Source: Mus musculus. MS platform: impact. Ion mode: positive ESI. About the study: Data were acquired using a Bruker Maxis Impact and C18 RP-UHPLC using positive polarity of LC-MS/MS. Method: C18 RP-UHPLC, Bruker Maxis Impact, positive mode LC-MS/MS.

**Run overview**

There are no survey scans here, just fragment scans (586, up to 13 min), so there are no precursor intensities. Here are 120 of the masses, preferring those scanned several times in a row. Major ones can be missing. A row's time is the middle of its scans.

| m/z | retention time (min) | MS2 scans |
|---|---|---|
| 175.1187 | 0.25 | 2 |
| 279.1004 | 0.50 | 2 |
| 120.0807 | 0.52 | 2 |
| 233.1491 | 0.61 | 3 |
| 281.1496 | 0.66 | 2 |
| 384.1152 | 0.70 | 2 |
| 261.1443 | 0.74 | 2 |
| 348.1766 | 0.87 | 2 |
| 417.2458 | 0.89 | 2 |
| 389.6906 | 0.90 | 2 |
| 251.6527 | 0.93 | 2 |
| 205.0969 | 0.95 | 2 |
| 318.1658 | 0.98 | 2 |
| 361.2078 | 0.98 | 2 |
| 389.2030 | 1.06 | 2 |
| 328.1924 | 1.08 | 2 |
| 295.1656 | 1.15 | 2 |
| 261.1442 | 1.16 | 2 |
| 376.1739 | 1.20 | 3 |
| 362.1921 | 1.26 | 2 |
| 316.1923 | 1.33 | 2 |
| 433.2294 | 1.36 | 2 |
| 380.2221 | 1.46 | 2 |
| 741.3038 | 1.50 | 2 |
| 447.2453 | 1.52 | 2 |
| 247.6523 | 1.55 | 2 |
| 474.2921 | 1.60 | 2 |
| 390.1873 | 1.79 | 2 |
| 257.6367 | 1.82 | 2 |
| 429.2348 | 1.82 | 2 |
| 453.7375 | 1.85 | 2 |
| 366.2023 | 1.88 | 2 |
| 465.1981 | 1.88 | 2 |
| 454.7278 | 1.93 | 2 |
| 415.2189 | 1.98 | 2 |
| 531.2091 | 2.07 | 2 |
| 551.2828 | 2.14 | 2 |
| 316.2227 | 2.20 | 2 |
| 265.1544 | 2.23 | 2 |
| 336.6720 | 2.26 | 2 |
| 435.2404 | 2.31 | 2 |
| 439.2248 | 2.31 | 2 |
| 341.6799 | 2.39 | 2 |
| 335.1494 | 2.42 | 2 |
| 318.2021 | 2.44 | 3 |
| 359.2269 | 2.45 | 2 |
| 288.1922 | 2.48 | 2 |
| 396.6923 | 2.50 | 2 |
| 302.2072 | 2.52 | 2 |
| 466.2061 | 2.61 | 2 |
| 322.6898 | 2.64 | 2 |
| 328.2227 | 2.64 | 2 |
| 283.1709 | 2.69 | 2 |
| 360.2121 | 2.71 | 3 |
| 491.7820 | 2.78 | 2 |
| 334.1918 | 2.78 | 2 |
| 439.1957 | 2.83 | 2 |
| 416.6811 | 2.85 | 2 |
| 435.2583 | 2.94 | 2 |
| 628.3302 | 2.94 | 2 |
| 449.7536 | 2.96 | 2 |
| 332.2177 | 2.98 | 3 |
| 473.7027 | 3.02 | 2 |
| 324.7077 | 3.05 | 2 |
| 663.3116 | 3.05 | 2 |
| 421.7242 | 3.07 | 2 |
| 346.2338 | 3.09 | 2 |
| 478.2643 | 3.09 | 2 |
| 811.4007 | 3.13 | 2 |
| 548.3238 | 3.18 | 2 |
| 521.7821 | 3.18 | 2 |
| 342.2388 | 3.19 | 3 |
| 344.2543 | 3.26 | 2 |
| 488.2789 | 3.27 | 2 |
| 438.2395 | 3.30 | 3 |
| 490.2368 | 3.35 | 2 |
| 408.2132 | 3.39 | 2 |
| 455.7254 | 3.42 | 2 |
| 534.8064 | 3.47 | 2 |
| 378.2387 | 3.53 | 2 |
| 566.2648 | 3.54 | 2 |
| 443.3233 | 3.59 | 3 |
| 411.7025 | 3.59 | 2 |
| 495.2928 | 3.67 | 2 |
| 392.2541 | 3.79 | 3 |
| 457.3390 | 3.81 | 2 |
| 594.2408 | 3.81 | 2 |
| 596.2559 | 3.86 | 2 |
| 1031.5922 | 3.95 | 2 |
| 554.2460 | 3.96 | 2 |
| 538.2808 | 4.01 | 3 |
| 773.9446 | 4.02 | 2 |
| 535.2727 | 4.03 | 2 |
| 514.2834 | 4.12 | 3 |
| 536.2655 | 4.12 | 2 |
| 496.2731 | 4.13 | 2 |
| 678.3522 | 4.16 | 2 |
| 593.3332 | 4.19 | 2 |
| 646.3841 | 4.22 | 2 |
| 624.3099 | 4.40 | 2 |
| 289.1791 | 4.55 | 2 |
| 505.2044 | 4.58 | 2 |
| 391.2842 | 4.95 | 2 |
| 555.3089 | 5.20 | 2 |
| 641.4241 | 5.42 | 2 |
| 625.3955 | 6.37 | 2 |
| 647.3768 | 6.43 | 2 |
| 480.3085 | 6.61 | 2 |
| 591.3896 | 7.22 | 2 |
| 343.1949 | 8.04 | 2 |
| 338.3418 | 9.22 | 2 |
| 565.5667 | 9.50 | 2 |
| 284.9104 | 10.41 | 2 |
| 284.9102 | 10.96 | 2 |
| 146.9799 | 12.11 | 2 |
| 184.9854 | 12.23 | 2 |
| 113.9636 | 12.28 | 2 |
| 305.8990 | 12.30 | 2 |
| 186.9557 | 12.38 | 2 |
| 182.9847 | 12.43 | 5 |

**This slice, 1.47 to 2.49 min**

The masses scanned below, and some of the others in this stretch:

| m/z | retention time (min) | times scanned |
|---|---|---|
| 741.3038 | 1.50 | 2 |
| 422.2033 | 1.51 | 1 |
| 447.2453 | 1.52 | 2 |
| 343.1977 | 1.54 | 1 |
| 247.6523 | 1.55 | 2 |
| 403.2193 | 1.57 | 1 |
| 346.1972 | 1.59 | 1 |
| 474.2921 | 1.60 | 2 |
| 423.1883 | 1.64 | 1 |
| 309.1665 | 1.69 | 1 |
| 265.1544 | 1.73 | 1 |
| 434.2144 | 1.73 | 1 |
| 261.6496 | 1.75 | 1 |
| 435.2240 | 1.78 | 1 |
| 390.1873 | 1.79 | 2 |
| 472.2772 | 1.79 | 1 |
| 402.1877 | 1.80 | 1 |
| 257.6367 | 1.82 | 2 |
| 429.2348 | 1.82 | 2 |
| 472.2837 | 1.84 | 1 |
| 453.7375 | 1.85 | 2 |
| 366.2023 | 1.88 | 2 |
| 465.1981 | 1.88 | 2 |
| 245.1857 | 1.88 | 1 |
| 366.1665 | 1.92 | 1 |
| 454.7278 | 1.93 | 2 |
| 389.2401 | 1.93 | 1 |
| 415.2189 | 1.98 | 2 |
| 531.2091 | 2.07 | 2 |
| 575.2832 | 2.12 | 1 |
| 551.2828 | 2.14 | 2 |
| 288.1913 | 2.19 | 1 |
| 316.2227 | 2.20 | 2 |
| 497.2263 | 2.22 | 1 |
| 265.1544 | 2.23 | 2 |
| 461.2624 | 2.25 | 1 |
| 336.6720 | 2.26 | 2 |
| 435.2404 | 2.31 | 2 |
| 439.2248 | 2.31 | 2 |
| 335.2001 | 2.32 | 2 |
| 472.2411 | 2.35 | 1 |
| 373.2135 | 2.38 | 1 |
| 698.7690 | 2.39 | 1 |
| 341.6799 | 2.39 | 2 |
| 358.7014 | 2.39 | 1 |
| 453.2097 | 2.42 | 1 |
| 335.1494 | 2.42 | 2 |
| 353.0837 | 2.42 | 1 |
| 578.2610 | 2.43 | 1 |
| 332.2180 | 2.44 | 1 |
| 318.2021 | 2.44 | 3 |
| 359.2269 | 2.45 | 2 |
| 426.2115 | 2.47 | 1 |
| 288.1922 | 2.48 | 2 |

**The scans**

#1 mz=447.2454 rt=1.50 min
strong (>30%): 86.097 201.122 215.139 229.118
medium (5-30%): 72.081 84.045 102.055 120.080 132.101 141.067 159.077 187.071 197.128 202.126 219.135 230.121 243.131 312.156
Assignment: Likely formula C19H34N4O8 ([M+H]+, ion C19H35N4O8+). Estimated probability 0.97.
Peak assignments:
72.081 C4H10N+
84.045 C4H6NO+
86.097 C5H12N+
102.055 C4H8NO2+
159.077 C6H11N2O3+
187.071 C7H11N2O4+
197.128 C10H17N2O2+
215.139 C10H19N2O3+
219.135 C12H17N3O+•
229.118 C10H17N2O4+
312.156 C14H22N3O5+
Possible structures for C19H34N4O8 [M+H]+ (probability):
CC(C)CC(NC(=O)C(CCC(=O)O)NC(=O)C(N)C(C)C)C(=O)NC(CO)C(=O)O (in silico): 12%
CCC(C)C(NC(=O)C(CCC(=O)O)NC(=O)C(N)C(C)C)C(=O)NC(CO)C(=O)O (in silico): 5%
not listed: 83%

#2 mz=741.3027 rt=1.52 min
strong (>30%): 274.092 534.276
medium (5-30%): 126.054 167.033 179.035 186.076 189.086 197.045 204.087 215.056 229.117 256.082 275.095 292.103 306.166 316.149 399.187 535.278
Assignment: Candidate ion formulas, none certain: C29H49N4O18+ 0.51. Top candidate: [M+H]+ of C29H48N4O18. Assuming C29H49N4O18+: fragments: 534.276 C21H44NO14+, 316.149 C13H22N3O6+, 306.166 C12H24N3O6+, 292.103 C11H18NO8+, 274.092 C11H16NO7+, 256.082 C11H14NO6+, 229.117 C10H17N2O4+, 215.056 C10H7N4O2+, 204.087 C8H14NO5+, 189.086 C7H13N2O4+, 186.076 C8H12NO4+, 167.033 C8H7O4+, 126.054 C6H8NO2+.

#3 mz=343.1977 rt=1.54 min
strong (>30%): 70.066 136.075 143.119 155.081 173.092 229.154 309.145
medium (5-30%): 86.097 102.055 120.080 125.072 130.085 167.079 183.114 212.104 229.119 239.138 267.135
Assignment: Likely formula C15H26N4O5 ([M+H]+, ion C15H27N4O5+). A better scan would help confirm this. Estimated probability 0.91.
Peak assignments:
86.097 C5H12N+
102.055 C4H8NO2+
125.072 C6H9N2O+
130.085 C6H12NO2+
143.119 C7H15N2O+
155.081 C7H11N2O2+
173.092 C7H13N2O3+
229.119 C10H17N2O4+
229.154 C11H21N2O3+
239.138 C12H19N2O3+

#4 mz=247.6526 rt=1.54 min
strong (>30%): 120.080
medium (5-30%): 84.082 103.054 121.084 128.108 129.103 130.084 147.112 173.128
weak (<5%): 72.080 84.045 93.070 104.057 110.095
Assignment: Not annotated.

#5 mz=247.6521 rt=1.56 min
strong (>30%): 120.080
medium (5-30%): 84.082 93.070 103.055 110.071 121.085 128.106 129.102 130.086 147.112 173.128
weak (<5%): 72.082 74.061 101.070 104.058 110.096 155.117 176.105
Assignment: Unknown.

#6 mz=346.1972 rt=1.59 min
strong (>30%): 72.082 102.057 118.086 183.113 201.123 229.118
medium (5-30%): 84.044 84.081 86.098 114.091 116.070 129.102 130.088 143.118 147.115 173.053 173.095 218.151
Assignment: Tentatively Glu-Val-Val, CC(C)C(NC(=O)C(NC(=O)C(N)CCC(=O)O)C(C)C)C(=O)O or a related isomer (C15H27N3O6, [M+H]+). Estimated probability 0.51.
Peak assignments:
84.044 C4H6NO+
84.081 C5H10N+
114.091 C6H12NO+
116.070 C5H10NO2+
118.086 C5H12NO2+
143.118 C7H15N2O+
173.095 C12H13O+
183.113 C9H15N2O2+
201.123 C9H17N2O3+
229.118 C10H17N2O4+
Possible structures for C15H27N3O6 [M+H]+ (probability):
Glu-Val-Val, CC(C)C(NC(=O)C(NC(=O)C(N)CCC(=O)O)C(C)C)C(=O)O: 37%
not listed: 63%

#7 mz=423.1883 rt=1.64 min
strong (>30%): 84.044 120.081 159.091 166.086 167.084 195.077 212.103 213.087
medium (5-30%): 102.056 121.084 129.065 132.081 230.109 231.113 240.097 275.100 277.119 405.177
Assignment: Likely formula C19H26N4O7 ([M+H]+, ion C19H27N4O7+). Estimated probability 0.97.
Peak assignments:
84.044 C4H6NO+
129.065 C5H9N2O2+
132.081 C9H10N+
159.091 C10H11N2+
166.086 C9H12NO2+
195.077 C9H11N2O3+
212.103 C9H14N3O3+
213.087 C9H13N2O4+
231.113 C13H15N2O2+
240.097 C10H14N3O4+
277.119 C14H17N2O4+
405.177 C19H25N4O6+
Possible structures for C19H26N4O7 [M+H]+ (probability):
Glu-Gln-Phe, NC(=O)CCC(NC(=O)C(N)CCC(=O)O)C(=O)NC(Cc1ccccc1)C(=O)O: 15%
Gln-Glu-Phe, NC(=O)CCC(N)C(=O)NC(CCC(=O)O)C(=O)NC(Cc1ccccc1)C(=O)O: 9%
not listed: 76%

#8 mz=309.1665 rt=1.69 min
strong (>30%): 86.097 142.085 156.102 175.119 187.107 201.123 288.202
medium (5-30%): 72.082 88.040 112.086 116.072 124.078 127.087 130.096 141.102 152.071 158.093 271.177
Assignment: Best ion formula, uncertain: C12H25N2O7+. This spectrum alone may not be enough to confirm it. Estimated probability 0.66.
Peak assignments:
86.097 C5H12N+
88.040 C3H6NO2+
127.087 C6H11N2O+
141.102 C7H13N2O+
152.071 C8H10NO2+
156.102 C8H14NO2+
187.107 C8H15N2O3+
201.123 C9H17N2O3+
Possible structures for C12H24N2O7 [M+H]+ (probability):
fructosyl-lysine, NC(CCCCNCC(=O)C(O)C(O)C(O)CO)C(=O)O: 40%
not listed: 60%

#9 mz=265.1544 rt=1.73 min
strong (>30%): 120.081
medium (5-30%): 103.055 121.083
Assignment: Likely Phenylalanylvaline, CC(C)C(NC(=O)C(N)Cc1ccccc1)C(=O)O or a close isomer (C14H20N2O3, [M+H]+). Estimated probability 0.78.
Peak assignments:
103.055 C8H7+

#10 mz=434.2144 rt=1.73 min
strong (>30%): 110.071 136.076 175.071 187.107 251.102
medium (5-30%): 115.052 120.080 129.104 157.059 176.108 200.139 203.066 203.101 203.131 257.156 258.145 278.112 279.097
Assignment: Low-mass fragments fit 110.071 C5H8N3+. Often a marker: 110.071 (histidine immonium); isomers are possible.

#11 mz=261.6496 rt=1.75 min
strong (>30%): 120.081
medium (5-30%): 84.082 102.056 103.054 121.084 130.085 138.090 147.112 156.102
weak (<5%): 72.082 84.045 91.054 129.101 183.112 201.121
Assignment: Unknown.

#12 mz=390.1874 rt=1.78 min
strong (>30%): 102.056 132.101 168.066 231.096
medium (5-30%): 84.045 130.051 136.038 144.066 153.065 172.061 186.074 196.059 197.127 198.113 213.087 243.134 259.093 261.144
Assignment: Likely formula C16H27N3O8 ([M+H]+, ion C16H28N3O8+). Estimated probability 0.93. Class: Carboxylic acids and derivatives. A better scan would help confirm this.
Peak assignments:
84.045 C4H6NO+
102.056 C4H8NO2+
136.038 C7H6NO2+
153.065 C7H9N2O2+
172.061 C7H10NO4+
197.127 C10H17N2O2+
198.113 C10H16NO3+
213.087 C9H13N2O4+
231.096 C9H15N2O5+
243.134 C11H19N2O4+
259.093 C10H15N2O6+
261.144 C11H21N2O5+
Possible structures for C16H27N3O8 [M+H]+ (probability):
CC(C)CC(NC(=O)CCC(NC(=O)CCC(N)C(=O)O)C(=O)O)C(=O)O (in silico): 18%
not listed: 82%

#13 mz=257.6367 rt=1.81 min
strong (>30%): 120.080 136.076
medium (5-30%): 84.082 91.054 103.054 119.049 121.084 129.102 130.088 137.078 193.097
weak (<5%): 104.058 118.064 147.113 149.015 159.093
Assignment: Not annotated.

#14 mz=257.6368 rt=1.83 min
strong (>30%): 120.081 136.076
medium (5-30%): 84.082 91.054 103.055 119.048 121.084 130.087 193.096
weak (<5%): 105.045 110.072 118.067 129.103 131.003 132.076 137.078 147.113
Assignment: No annotation.

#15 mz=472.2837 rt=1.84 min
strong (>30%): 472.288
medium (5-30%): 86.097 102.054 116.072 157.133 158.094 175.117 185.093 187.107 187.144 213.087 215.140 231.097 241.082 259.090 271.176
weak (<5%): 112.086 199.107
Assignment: Low-mass fragments fit 112.086 C5H10N3+, 86.097 C5H12N+. Often a marker: 86.097 (leucine or isoleucine immonium); isomers are possible.

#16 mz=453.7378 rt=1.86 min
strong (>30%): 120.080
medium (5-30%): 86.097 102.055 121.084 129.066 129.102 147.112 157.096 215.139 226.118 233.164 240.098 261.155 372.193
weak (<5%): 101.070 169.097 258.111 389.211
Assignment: Low-mass fragments fit 102.055 C4H8NO2+, 86.097 C5H12N+.

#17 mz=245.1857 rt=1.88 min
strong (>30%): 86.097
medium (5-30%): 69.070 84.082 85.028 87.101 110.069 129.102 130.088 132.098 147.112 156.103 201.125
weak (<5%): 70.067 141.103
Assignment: Likely formula C12H24N2O3 ([M+H]+, ion C12H25N2O3+). Estimated probability 0.72. Class: Carboxylic acids and derivatives. A better scan would help confirm this.
Peak assignments:
69.070 C5H9+
85.028 C4H5O2+
86.097 C5H12N+
147.112 C6H15N2O2+

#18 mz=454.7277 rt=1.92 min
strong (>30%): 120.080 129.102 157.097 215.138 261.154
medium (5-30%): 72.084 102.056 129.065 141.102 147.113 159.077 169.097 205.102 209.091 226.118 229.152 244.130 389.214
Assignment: Low-mass fragments fit 141.102 C7H13N2O+.

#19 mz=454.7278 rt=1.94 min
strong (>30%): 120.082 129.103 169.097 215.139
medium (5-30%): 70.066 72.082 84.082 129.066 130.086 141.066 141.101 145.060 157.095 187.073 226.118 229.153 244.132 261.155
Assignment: Low-mass fragments fit 145.060 C5H9N2O3+, 130.086 C6H12NO2+.

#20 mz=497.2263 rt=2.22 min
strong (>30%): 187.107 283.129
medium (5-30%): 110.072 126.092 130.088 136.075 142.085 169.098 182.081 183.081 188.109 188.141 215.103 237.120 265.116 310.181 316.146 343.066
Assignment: Likely formula C22H32N4O9 ([M+H]+, ion C22H33N4O9+). Estimated probability 0.93.
Peak assignments:
110.072 C5H8N3+
126.092 C7H12NO+
169.098 C8H13N2O2+
182.081 C9H12NO3+
183.081 C13H11O+
187.107 C8H15N2O3+
215.103 C9H15N2O4+
283.129 C13H19N2O5+
310.181 C20H24NO2+
Possible structures for C22H32N4O9 [M+H]+ (probability):
CC(C)C(NC(=O)C(N)CC(=O)O)C(=O)NC(C(=O)NC(Cc1ccc(O)cc1)C(=O)O)C(C)O (in silico): 16%
not listed: 84%

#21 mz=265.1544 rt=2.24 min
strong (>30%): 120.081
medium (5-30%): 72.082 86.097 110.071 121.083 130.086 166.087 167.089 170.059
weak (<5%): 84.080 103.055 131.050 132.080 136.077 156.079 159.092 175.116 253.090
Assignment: Tentatively Valylphenylalanine, CC(C)C(N)C(=O)NC(Cc1ccccc1)C(=O)O or a related isomer (C14H20N2O3, [M+H]+). A better scan would help confirm this. Estimated probability 0.56.
Peak assignments:
84.080 C5H10N+
103.055 C8H7+
130.086 C6H12NO2+
159.092 C10H11N2+
166.087 C9H12NO2+
Possible structures for C14H20N2O3 [M+H]+ (probability):
Valylphenylalanine, CC(C)C(N)C(=O)NC(Cc1ccccc1)C(=O)O: 22%
not listed: 78%

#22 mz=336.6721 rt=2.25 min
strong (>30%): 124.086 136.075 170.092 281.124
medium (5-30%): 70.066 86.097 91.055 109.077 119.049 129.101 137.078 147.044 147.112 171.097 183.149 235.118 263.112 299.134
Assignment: Low-mass fragments fit 124.086 C6H10N3+, 109.077 C6H9N2+, 91.055 C7H7+, 86.097 C5H12N+. Often a marker: 91.055 (benzyl or tropylium); isomers are possible.

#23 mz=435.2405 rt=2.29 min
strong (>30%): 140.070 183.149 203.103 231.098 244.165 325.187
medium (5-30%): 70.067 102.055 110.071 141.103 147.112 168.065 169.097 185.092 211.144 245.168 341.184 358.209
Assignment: Likely magnesium adduct ion: MgC15H38N3O8Na+. Estimated probability 0.59.

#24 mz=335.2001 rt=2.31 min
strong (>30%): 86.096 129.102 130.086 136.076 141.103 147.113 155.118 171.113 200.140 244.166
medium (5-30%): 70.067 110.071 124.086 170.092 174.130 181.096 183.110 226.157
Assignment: Low-mass fragments fit 86.096 C5H12N+. Often a marker: 86.096 (leucine or isoleucine immonium); isomers are possible. Candidate ion formulas, none certain: C15H31N2O4S+ 0.28.

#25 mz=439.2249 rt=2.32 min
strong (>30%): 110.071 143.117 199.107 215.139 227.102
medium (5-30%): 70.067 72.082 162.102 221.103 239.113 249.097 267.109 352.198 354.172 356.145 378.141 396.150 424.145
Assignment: Low-mass fragments fit 162.102 C9H12N3+.

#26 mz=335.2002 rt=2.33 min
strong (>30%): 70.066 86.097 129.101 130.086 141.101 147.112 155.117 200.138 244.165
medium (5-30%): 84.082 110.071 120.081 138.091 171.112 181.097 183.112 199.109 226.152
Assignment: Low-mass fragments fit 147.112 C6H15N2O2+, 130.086 C6H12NO2+, 86.097 C5H12N+. Often a marker: 86.097 (leucine or isoleucine immonium); isomers are possible.

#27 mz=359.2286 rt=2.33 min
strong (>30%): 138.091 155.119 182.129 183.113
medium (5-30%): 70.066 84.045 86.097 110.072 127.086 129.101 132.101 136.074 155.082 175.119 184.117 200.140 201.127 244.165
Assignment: Tentatively Gln-Val-Leu, CC(C)CC(NC(=O)C(NC(=O)C(N)CCC(N)=O)C(C)C)C(=O)O or a related isomer (C16H30N4O5, [M+H]+). Estimated probability 0.51.
Peak assignments:
84.045 C4H6NO+
86.097 C5H12N+
110.072 C5H8N3+
127.086 C6H11N2O+
132.101 C6H14NO2+
138.091 C8H12NO+
155.082 C7H11N2O2+
175.119 C6H15N4O2+
182.129 C9H16N3O+
183.113 C9H15N2O2+
200.140 C9H18N3O2+
201.127 C14H17O+
244.165 C11H22N3O3+
Possible structures for C16H30N4O5 [M+H]+ (probability):
Gln-Val-Leu, CC(C)CC(NC(=O)C(NC(=O)C(N)CCC(N)=O)C(C)C)C(=O)O: 37%
Gln-Val-Ile, CCC(C)C(NC(=O)C(NC(=O)C(N)CCC(N)=O)C(C)C)C(=O)O: 11%
not listed: 52%

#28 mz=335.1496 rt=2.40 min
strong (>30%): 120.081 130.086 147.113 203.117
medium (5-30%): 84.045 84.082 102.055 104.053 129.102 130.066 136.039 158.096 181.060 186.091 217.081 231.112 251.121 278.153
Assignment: Low-mass fragments fit 158.096 C11H12N+, 147.113 C6H15N2O2+, 102.055 C4H8NO2+, 84.045 C4H6NO+. Often a marker: 84.045 (glutamate or glutamine fragment); isomers are possible. Candidate ion formulas, none certain: C19H19N4O2+ 0.08.

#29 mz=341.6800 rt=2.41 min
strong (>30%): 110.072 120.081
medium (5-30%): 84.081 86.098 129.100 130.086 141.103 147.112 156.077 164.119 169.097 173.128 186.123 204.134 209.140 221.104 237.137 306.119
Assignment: Low-mass fragments fit 141.103 C7H13N2O+, 84.081 C5H10N+.

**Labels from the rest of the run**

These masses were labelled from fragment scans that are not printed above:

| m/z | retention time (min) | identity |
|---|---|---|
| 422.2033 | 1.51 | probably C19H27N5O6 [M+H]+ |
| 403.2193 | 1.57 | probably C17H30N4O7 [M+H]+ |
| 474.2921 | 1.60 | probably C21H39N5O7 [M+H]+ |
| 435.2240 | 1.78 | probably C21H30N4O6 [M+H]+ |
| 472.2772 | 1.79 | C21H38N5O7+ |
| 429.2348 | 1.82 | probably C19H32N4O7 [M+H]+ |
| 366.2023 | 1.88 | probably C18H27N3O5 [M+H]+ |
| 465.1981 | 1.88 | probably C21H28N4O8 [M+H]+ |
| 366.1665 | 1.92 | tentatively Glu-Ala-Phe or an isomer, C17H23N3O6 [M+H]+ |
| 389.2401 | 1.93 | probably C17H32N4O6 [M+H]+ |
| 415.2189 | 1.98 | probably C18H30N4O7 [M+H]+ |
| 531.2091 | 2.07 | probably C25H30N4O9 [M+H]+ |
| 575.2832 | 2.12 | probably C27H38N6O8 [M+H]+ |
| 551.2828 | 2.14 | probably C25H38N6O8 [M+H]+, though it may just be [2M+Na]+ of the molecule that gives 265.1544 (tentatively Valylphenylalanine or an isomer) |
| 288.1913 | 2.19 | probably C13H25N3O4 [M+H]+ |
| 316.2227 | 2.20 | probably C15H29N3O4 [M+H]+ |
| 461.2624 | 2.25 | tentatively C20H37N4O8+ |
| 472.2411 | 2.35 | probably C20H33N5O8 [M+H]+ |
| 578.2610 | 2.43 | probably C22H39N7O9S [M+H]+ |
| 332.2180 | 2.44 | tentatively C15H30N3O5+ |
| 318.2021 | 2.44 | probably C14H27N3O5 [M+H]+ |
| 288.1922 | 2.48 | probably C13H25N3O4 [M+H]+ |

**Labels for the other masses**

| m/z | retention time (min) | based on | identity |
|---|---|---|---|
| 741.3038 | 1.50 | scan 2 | not assigned |
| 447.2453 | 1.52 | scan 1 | probably C19H34N4O8 [M+H]+ |
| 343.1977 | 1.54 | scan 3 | probably C15H26N4O5 [M+H]+ |
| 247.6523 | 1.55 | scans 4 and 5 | not assigned |
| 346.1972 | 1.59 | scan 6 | tentatively Glu-Val-Val or an isomer, C15H27N3O6 [M+H]+ |
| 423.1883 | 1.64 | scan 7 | probably C19H26N4O7 [M+H]+ |
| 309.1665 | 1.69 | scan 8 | tentatively C12H25N2O7+ |
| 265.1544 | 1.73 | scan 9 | likely Phenylalanylvaline or an isomer, C14H20N2O3 [M+H]+ |
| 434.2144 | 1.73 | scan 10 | not assigned |
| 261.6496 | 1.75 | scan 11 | not assigned |
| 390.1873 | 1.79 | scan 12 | probably C16H27N3O8 [M+H]+ |
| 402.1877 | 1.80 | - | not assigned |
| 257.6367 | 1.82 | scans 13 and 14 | not assigned |
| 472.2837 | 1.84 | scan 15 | not assigned |
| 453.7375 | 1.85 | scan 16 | not assigned |
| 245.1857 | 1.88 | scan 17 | probably C12H24N2O3 [M+H]+ |
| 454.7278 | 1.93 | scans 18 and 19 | not assigned |
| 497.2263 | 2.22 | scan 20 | probably C22H32N4O9 [M+H]+ |
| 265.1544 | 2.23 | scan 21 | tentatively Valylphenylalanine or an isomer, C14H20N2O3 [M+H]+ |
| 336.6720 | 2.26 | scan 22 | not assigned |
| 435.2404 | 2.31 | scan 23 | probably a magnesium adduct ion |
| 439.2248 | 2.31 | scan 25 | not assigned |
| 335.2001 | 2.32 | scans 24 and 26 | not assigned |
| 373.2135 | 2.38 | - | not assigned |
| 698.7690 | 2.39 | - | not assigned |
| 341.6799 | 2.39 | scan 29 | not assigned |
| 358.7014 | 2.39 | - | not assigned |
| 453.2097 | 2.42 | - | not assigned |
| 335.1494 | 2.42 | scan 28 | not assigned |
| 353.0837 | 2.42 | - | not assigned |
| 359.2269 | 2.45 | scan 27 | tentatively Gln-Val-Leu or an isomer, C16H30N4O5 [M+H]+ |
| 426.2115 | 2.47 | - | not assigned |